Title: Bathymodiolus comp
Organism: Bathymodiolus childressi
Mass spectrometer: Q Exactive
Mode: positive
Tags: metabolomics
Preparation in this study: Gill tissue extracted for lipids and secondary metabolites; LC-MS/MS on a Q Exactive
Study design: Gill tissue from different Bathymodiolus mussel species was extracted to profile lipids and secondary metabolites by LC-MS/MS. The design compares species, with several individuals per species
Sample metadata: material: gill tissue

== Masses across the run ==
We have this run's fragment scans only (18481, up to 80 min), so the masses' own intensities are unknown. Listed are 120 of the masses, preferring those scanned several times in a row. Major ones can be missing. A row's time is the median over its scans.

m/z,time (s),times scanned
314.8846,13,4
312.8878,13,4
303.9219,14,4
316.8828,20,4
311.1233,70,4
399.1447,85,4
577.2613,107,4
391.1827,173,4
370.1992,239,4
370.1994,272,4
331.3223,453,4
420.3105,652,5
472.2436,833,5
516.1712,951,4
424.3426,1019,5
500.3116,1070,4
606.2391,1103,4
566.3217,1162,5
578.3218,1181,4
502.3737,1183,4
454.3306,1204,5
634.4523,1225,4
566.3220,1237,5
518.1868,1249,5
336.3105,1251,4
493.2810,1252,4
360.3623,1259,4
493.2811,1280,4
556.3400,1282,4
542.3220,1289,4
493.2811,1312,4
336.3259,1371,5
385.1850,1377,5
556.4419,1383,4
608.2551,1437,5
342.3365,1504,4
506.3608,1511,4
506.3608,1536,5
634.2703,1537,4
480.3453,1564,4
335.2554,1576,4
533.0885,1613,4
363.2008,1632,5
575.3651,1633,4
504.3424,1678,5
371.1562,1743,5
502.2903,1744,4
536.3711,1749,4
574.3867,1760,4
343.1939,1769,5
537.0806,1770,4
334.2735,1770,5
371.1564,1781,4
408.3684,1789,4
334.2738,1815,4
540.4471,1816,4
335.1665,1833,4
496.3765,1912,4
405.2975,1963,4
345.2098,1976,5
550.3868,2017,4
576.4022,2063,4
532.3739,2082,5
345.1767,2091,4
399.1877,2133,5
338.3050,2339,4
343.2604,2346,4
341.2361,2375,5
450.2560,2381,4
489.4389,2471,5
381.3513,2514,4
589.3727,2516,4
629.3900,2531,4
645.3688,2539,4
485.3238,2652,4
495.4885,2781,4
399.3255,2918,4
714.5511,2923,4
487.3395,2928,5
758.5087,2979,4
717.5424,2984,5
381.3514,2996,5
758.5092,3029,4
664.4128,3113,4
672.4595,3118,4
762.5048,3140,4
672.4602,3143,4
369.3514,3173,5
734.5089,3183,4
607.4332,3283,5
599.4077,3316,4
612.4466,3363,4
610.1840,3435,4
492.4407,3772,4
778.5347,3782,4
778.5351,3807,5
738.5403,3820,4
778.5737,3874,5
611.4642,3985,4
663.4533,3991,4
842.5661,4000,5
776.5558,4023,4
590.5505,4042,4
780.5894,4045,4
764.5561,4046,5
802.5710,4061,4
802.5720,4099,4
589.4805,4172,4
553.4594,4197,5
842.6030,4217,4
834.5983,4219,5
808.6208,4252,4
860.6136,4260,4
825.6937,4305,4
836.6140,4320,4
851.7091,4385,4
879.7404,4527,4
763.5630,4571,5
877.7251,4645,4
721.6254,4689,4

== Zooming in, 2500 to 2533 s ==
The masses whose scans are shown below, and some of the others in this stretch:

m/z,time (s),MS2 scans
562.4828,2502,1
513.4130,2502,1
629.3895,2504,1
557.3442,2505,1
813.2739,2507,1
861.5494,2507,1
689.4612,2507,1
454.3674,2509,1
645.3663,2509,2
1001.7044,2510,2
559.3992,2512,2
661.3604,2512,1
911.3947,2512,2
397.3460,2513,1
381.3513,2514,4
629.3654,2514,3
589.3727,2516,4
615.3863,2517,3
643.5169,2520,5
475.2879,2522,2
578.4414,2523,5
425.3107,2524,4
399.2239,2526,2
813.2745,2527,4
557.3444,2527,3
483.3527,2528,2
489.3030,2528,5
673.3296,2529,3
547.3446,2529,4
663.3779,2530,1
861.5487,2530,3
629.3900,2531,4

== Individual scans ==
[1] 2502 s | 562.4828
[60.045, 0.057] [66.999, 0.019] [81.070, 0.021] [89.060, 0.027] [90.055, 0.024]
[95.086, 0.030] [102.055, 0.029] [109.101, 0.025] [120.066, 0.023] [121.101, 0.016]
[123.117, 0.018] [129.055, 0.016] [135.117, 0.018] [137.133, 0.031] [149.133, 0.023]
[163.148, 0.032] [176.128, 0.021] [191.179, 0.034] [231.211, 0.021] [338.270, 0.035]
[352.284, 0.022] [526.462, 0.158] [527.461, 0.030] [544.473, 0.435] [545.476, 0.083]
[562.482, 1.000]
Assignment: C35H64NO4+; most likely C35H63NO4 as [M+H]+. No structure assigned. Confidence 0.99.
Structure candidates for C35H63NO4 [M+H]+, most likely first:
  0.16 35-aminobacteriohopane-31,32,33,34-tetrol, CC(CC(O)C(O)C(O)C(O)CN)C1CCC2(C)C1CCC1(C)C2CCC2C3(C)CCCC(C)(C)C3CCC21C
  0.05 CC(C(O)C(O)C(O)C(O)CN)C1CCC2(C)C1CCC1(C)C2CCC2C3(C)CCC(C)C(C)(C)C3CCC21C (in silico)
  0.79 not listed
Peak formulas, by exact mass:
  m/z 562.482 precursor
  m/z 544.473 C35H62NO3+ loss of H2O
  m/z 526.462 C35H60NO2+ loss of 2 H2O
  m/z 338.270 C20H36NO3+
  m/z 231.211 C17H27+
  m/z 191.179 C14H23+
  m/z 176.128 C8H18NO3+
  m/z 163.148 C12H19+
  m/z 149.133 C11H17+
  m/z 137.133 C10H17+
  m/z 135.117 C10H15+
  m/z 123.117 C9H15+
  m/z 120.066 C4H10NO3+
  m/z 109.101 C8H13+
  m/z 102.055 C4H8NO2+
  m/z 95.086 C7H11+
  m/z 90.055 C3H8NO2+
  m/z 81.070 C6H9+
  m/z 60.045 C2H6NO+

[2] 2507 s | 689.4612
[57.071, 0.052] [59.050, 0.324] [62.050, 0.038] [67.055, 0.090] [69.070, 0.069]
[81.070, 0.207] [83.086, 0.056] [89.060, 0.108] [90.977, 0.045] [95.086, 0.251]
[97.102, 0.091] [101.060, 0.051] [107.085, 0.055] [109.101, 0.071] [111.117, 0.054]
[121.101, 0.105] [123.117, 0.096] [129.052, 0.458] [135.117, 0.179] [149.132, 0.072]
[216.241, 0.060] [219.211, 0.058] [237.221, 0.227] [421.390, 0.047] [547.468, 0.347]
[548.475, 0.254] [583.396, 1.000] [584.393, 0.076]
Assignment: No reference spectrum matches. No confident formula. By mass alone: 135.117 C10H15+, 123.117 C9H15+, 121.101 C9H13+, 111.117 C8H15+, 109.101 C8H13+, 101.060 C5H9O2+, 97.102 C7H13+, 95.086 C7H11+, 89.060 C4H9O2+, 83.086 C6H11+, 81.070 C6H9+, 69.070 C5H9+, 67.055 C5H7+.

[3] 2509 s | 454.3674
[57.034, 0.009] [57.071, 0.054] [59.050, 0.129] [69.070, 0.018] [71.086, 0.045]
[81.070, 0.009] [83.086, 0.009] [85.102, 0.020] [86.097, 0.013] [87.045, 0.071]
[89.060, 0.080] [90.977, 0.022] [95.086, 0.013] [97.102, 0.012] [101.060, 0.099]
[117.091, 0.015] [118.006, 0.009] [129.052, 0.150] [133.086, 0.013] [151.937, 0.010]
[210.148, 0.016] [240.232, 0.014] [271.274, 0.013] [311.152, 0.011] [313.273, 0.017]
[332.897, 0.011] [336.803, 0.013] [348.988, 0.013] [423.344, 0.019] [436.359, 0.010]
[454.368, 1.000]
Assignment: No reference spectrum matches. No confident formula. By mass alone: 117.091 C6H13O2+, 101.060 C5H9O2+, 97.102 C7H13+, 95.086 C7H11+, 89.060 C4H9O2+, 87.045 C4H7O2+, 86.097 C5H12N+, 85.102 C6H13+, 83.086 C6H11+, 81.070 C6H9+, 71.086 C5H11+, 69.070 C5H9+, 59.050 C3H7O+, 57.071 C4H9+. Commonly read as 89.060 (polyethylene glycol unit), though other structures fit.

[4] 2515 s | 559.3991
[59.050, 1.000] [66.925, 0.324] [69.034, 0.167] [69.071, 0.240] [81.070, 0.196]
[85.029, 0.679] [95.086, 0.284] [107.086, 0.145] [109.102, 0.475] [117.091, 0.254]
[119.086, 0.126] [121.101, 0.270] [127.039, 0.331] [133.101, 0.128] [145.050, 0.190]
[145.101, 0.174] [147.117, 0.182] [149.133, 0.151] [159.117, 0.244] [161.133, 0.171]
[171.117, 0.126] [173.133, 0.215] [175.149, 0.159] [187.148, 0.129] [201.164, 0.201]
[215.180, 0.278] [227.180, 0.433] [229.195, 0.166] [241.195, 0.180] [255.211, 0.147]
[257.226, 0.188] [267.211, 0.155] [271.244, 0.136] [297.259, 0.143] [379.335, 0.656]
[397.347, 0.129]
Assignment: Composition C34H55O6+; not identified further. Confidence 0.93. Class: Steroids and steroid derivatives.
Peak formulas, by exact mass:
  m/z 397.347 C28H45O+
  m/z 297.259 C22H33+
  m/z 271.244 C20H31+
  m/z 267.211 C20H27+
  m/z 255.211 C19H27+
  m/z 241.195 C18H25+
  m/z 229.195 C17H25+
  m/z 227.180 C17H23+
  m/z 215.180 C16H23+
  m/z 201.164 C15H21+
  m/z 187.148 C14H19+
  m/z 175.149 C13H19+
  m/z 173.133 C13H17+
  m/z 171.117 C13H15+
  m/z 161.133 C12H17+
  m/z 159.117 C12H15+
  m/z 149.133 C11H17+
  m/z 147.117 C11H15+
  m/z 145.101 C11H13+
  m/z 145.050 C6H9O4+
  m/z 133.101 C10H13+
  m/z 127.039 C6H7O3+
  m/z 121.101 C9H13+
  m/z 119.086 C9H11+
  m/z 117.091 C6H13O2+
  m/z 109.102 C8H13+
  m/z 107.086 C8H11+
  m/z 95.086 C7H11+
  m/z 85.029 C4H5O2+
  m/z 81.070 C6H9+
  m/z 69.071 C5H9+
  m/z 69.034 C4H5O+
  m/z 59.050 C3H7O+

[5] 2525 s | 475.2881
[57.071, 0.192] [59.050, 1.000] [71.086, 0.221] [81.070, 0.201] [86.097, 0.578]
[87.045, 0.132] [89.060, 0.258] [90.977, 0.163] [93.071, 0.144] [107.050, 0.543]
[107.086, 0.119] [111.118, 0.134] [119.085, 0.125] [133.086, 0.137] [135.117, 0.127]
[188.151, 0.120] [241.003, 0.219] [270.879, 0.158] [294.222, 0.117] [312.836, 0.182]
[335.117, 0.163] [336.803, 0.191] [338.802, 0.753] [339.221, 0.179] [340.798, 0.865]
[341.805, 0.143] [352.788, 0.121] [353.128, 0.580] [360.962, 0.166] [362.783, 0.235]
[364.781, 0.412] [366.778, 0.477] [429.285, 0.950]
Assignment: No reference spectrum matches. No confident formula. Losses from the precursor: CH2O2 to 429.285. By mass alone: 135.117 C10H15+, 133.086 C6H13O3+, 111.118 C8H15+, 107.086 C8H11+, 107.050 C7H7O+, 89.060 C4H9O2+, 87.045 C4H7O2+, 86.097 C5H12N+, 81.070 C6H9+, 71.086 C5H11+, 57.071 C4H9+. Commonly read as 89.060 (polyethylene glycol unit), 86.097 (leucine or isoleucine immonium), though other structures fit.

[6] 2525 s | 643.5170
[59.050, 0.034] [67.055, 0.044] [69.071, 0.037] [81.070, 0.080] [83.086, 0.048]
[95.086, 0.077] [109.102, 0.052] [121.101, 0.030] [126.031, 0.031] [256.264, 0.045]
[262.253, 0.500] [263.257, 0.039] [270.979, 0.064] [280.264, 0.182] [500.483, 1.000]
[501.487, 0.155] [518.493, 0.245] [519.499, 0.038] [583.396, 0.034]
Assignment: Tentatively CCCCCCCCCC=CCCC=CC(O)C(COP(=O)(O)CCN)NC(=O)CCCCCCCCCCCCCCC or a related isomer (C36H71N2O5P, [M+H]+). Confidence 0.52. Class: Sphingolipids.
Structure candidates for C36H71N2O5P [M+H]+, most likely first:
  0.38 CCCCCCCCCC=CCCC=CC(O)C(COP(=O)(O)CCN)NC(=O)CCCCCCCCCCCCCCC
  0.62 not listed
Peak formulas, by exact mass:
  m/z 500.483 C34H62NO+
  m/z 280.264 C18H34NO+
  m/z 262.253 C18H32N+
  m/z 256.264 C16H34NO+
  m/z 109.102 C8H13+
  m/z 95.086 C7H11+
  m/z 83.086 C6H11+
  m/z 81.070 C6H9+
  m/z 67.055 C5H7+

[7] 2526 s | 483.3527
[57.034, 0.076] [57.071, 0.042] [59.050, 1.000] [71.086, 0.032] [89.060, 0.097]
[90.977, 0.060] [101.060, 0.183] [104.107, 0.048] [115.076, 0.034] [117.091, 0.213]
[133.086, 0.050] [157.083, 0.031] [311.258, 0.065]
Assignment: [M+H]+ of C24H50O9; probably PPG (8), CC(O)COC(C)COC(C)COC(C)COC(C)COC(C)COC(C)COC(C)CO or a near isomer. Confidence 0.89. Class: Organooxygen compounds.
Structure candidates for C24H50O9 [M+H]+, most likely first:
  0.21 PPG (8), CC(O)COC(C)COC(C)COC(C)COC(C)COC(C)COC(C)COC(C)CO
  0.12 CC(O)COC(C)COC(C)COC(C)COCC(C)OCC(C)OCC(C)OCC(C)O
  0.67 not listed
Peak formulas, by exact mass:
  m/z 133.086 C6H13O3+
  m/z 117.091 C6H13O2+
  m/z 101.060 C5H9O2+
  m/z 89.060 C4H9O2+
  m/z 59.050 C3H7O+
  m/z 57.071 C4H9+
  m/z 57.034 C3H5O+

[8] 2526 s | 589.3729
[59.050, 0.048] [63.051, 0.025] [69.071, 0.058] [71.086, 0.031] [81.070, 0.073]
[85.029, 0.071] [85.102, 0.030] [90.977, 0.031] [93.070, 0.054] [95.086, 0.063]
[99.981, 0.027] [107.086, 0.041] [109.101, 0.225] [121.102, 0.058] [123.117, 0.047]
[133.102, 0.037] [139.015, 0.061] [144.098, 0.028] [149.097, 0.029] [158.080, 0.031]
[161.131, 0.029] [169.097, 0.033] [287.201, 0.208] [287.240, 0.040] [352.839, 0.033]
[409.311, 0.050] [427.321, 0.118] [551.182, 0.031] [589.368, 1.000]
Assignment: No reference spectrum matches. No confident formula. Losses from the precursor: C6H10O5 to 427.321, C6H12O6 to 409.311. By mass alone: 149.097 C10H13O+, 133.102 C10H13+, 123.117 C9H15+, 121.102 C9H13+, 109.101 C8H13+, 107.086 C8H11+, 95.086 C7H11+, 93.070 C7H9+, 85.102 C6H13+, 85.029 C4H5O2+, 81.070 C6H9+, 69.071 C5H9+.

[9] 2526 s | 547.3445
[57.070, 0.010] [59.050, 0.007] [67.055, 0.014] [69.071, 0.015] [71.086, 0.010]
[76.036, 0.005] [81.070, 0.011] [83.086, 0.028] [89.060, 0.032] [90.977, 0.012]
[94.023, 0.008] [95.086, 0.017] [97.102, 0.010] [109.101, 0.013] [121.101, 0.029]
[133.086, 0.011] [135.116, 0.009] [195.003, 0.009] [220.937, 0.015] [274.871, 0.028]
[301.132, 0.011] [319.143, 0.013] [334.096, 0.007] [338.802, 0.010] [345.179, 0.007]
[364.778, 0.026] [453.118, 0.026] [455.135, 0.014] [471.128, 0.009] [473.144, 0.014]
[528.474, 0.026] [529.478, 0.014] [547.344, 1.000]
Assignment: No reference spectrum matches. No confident formula. By mass alone: 121.101 C9H13+, 109.101 C8H13+, 97.102 C7H13+, 95.086 C7H11+, 89.060 C4H9O2+, 83.086 C6H11+, 81.070 C6H9+, 71.086 C5H11+, 69.071 C5H9+, 67.055 C5H7+, 59.050 C3H7O+, 57.070 C4H9+. Commonly read as 89.060 (polyethylene glycol unit), though other structures fit.

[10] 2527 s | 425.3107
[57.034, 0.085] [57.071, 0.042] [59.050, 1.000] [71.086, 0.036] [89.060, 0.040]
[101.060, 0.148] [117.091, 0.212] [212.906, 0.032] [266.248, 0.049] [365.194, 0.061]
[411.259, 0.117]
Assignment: [M+H]+ of C21H44O8; probably PPG (7), CC(O)COC(C)COC(C)COC(C)COC(C)COC(C)COC(C)CO or a near isomer. Confidence 0.84. Class: Organooxygen compounds.
Structure candidates for C21H44O8 [M+H]+, most likely first:
  0.33 PPG (7), CC(O)COC(C)COC(C)COC(C)COC(C)COC(C)COC(C)CO
  0.06 CC(O)COCC(C)OCC(C)OCC(C)OCC(C)OCC(C)OCC(C)O
  0.61 not listed
Peak formulas, by exact mass:
  m/z 117.091 C6H13O2+
  m/z 101.060 C5H9O2+
  m/z 59.050 C3H7O+
  m/z 57.071 C4H9+
  m/z 57.034 C3H5O+

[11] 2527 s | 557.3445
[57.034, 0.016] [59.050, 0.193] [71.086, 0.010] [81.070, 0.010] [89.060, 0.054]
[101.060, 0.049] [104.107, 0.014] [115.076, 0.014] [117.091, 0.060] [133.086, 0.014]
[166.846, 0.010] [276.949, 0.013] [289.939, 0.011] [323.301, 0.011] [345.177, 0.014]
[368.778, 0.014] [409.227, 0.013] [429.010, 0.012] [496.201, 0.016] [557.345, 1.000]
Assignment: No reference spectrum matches. No confident formula. By mass alone: 117.091 C6H13O2+, 115.076 C6H11O2+, 104.107 C5H14NO+, 101.060 C5H9O2+, 89.060 C4H9O2+, 81.070 C6H9+, 71.086 C5H11+, 59.050 C3H7O+. Commonly read as 89.060 (polyethylene glycol unit), though other structures fit.

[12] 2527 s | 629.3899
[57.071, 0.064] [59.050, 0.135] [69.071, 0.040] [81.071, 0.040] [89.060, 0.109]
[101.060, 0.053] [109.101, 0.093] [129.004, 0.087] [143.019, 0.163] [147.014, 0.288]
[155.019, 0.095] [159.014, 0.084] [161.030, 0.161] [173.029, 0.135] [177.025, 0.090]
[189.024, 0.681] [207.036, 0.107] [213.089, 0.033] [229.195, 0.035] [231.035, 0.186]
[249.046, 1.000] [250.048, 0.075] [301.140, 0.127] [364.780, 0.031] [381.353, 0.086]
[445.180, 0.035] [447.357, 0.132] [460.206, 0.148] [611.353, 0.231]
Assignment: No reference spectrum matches. No confident formula. By mass alone: 109.101 C8H13+, 101.060 C5H9O2+, 89.060 C4H9O2+.

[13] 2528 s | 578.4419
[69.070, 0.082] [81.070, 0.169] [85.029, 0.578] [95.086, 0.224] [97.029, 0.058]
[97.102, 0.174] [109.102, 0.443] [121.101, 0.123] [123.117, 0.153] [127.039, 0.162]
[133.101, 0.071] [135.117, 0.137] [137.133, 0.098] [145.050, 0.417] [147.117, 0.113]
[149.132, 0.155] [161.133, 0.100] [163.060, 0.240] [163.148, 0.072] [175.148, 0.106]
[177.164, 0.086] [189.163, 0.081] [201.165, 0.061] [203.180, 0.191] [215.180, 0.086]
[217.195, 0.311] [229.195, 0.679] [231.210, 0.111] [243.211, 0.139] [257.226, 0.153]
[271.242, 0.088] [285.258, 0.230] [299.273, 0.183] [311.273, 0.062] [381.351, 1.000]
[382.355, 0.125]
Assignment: C34H60NO6+; most likely C34H56O6 as [M+NH4]+. No structure assigned. Confidence 0.99. Class: Steroids and steroid derivatives.
Peak formulas, by exact mass:
  m/z 285.258 C21H33+
  m/z 257.226 C19H29+
  m/z 229.195 C17H25+
  m/z 217.195 C16H25+
  m/z 215.180 C16H23+
  m/z 203.180 C15H23+
  m/z 201.165 C15H21+
  m/z 189.163 C14H21+
  m/z 177.164 C13H21+
  m/z 175.148 C13H19+
  m/z 163.148 C12H19+
  m/z 163.060 C6H11O5+
  m/z 161.133 C12H17+
  m/z 149.132 C11H17+
  m/z 147.117 C11H15+
  m/z 145.050 C6H9O4+
  m/z 137.133 C10H17+
  m/z 135.117 C10H15+
  m/z 133.101 C10H13+
  m/z 127.039 C6H7O3+
  m/z 123.117 C9H15+
  m/z 121.101 C9H13+
  m/z 109.102 C8H13+
  m/z 97.102 C7H13+
  m/z 97.029 C5H5O2+
  m/z 95.086 C7H11+
  m/z 85.029 C4H5O2+
  m/z 81.070 C6H9+
  m/z 69.070 C5H9+

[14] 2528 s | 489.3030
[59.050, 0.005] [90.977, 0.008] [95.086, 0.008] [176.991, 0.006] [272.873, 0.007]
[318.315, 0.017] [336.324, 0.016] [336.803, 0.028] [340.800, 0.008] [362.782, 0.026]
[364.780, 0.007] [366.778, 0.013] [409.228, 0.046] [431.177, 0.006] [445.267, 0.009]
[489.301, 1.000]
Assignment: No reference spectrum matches. No confident formula. By mass alone: 95.086 C7H11+, 59.050 C3H7O+.

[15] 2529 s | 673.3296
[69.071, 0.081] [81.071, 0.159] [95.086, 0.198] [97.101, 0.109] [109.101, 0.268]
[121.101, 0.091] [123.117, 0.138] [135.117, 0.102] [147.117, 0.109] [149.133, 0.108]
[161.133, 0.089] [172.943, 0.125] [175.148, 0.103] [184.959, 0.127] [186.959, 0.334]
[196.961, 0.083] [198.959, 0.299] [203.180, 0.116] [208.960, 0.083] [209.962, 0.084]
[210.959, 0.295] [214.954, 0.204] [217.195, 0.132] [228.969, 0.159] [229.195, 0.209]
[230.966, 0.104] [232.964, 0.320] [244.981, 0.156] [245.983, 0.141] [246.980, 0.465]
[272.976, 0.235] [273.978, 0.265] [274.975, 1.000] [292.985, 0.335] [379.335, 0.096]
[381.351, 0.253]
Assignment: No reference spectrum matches. No confident formula. By mass alone: 161.133 C12H17+, 149.133 C11H17+, 147.117 C11H15+, 135.117 C10H15+, 123.117 C9H15+, 121.101 C9H13+, 109.101 C8H13+, 97.101 C7H13+, 95.086 C7H11+, 81.071 C6H9+, 69.071 C5H9+.

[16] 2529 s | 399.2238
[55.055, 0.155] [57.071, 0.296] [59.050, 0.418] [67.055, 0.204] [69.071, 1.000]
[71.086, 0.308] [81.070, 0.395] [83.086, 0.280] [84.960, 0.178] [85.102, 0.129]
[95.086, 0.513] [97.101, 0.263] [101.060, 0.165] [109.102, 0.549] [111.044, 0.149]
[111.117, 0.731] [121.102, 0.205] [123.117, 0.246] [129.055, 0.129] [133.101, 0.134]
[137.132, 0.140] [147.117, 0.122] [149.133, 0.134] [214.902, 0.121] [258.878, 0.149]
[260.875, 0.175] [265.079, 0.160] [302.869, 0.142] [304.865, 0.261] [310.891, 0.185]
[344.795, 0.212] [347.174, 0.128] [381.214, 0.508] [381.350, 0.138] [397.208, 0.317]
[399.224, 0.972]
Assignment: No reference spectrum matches. Ranked ion formulas (unconfirmed): C18H31N4O6+, score 0.53; C17H35O10+, score 0.46. The first would be C18H30N4O6 as [M+H]+. Under C18H31N4O6+: fragments: 381.214 C18H29N4O5+, 149.133 C11H17+, 147.117 C11H15+, 137.132 C10H17+, 133.101 C10H13+, 129.055 C6H9O3+, 123.117 C9H15+, 121.102 C9H13+, 111.117 C8H15+, 111.044 C6H7O2+, 109.102 C8H13+, 101.060 C5H9O2+, 97.101 C7H13+, 95.086 C7H11+, 85.102 C6H13+, 83.086 C6H11+, 81.070 C6H9+, 71.086 C5H11+, 69.071 C5H9+, 67.055 C5H7+, 59.050 C3H7O+, 57.071 C4H9+, 55.055 C4H7+. Losses from the precursor: H2O to 381.214.

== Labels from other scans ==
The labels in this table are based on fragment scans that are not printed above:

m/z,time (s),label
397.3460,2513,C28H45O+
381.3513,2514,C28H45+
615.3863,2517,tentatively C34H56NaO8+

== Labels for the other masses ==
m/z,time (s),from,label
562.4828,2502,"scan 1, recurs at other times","probably C35H63NO4 [M+H]+ (perhaps background, or a peak's tail)"
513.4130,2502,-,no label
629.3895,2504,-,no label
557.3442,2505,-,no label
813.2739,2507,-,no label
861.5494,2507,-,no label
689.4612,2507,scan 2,no label
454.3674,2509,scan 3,no label
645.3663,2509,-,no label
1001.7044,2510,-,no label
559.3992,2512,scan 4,C34H55O6+
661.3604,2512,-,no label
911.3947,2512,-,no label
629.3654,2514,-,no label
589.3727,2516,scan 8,no label
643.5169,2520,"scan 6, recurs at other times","tentatively CCCCCCCCCC=CCCC=CC(O)C(COP(=O)(O)CCN)NC(=O)CCCCCCCCCCCCCCC or an isomer, C36H71N2O5P [M+H]+ (perhaps background, or a peak's tail)"
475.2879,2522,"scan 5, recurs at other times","no label (perhaps background, or a peak's tail)"
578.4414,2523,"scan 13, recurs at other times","probably C34H56O6 [M+NH4]+ (perhaps background, or a peak's tail)"
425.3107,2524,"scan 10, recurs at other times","likely PPG (7) or an isomer, C21H44O8 [M+H]+, usually a lab contaminant (perhaps background, or a peak's tail)"
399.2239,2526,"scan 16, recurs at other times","no label (perhaps background, or a peak's tail)"
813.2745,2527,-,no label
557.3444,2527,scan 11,no label
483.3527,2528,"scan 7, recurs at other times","likely PPG (8) or an isomer, C24H50O9 [M+H]+, usually a lab contaminant (perhaps background, or a peak's tail)"
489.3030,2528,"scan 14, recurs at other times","no label (perhaps background, or a peak's tail)"
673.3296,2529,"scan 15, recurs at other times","no label (perhaps background, or a peak's tail)"
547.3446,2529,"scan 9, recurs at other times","no label (perhaps background, or a peak's tail)"
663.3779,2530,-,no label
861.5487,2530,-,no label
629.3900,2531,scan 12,no label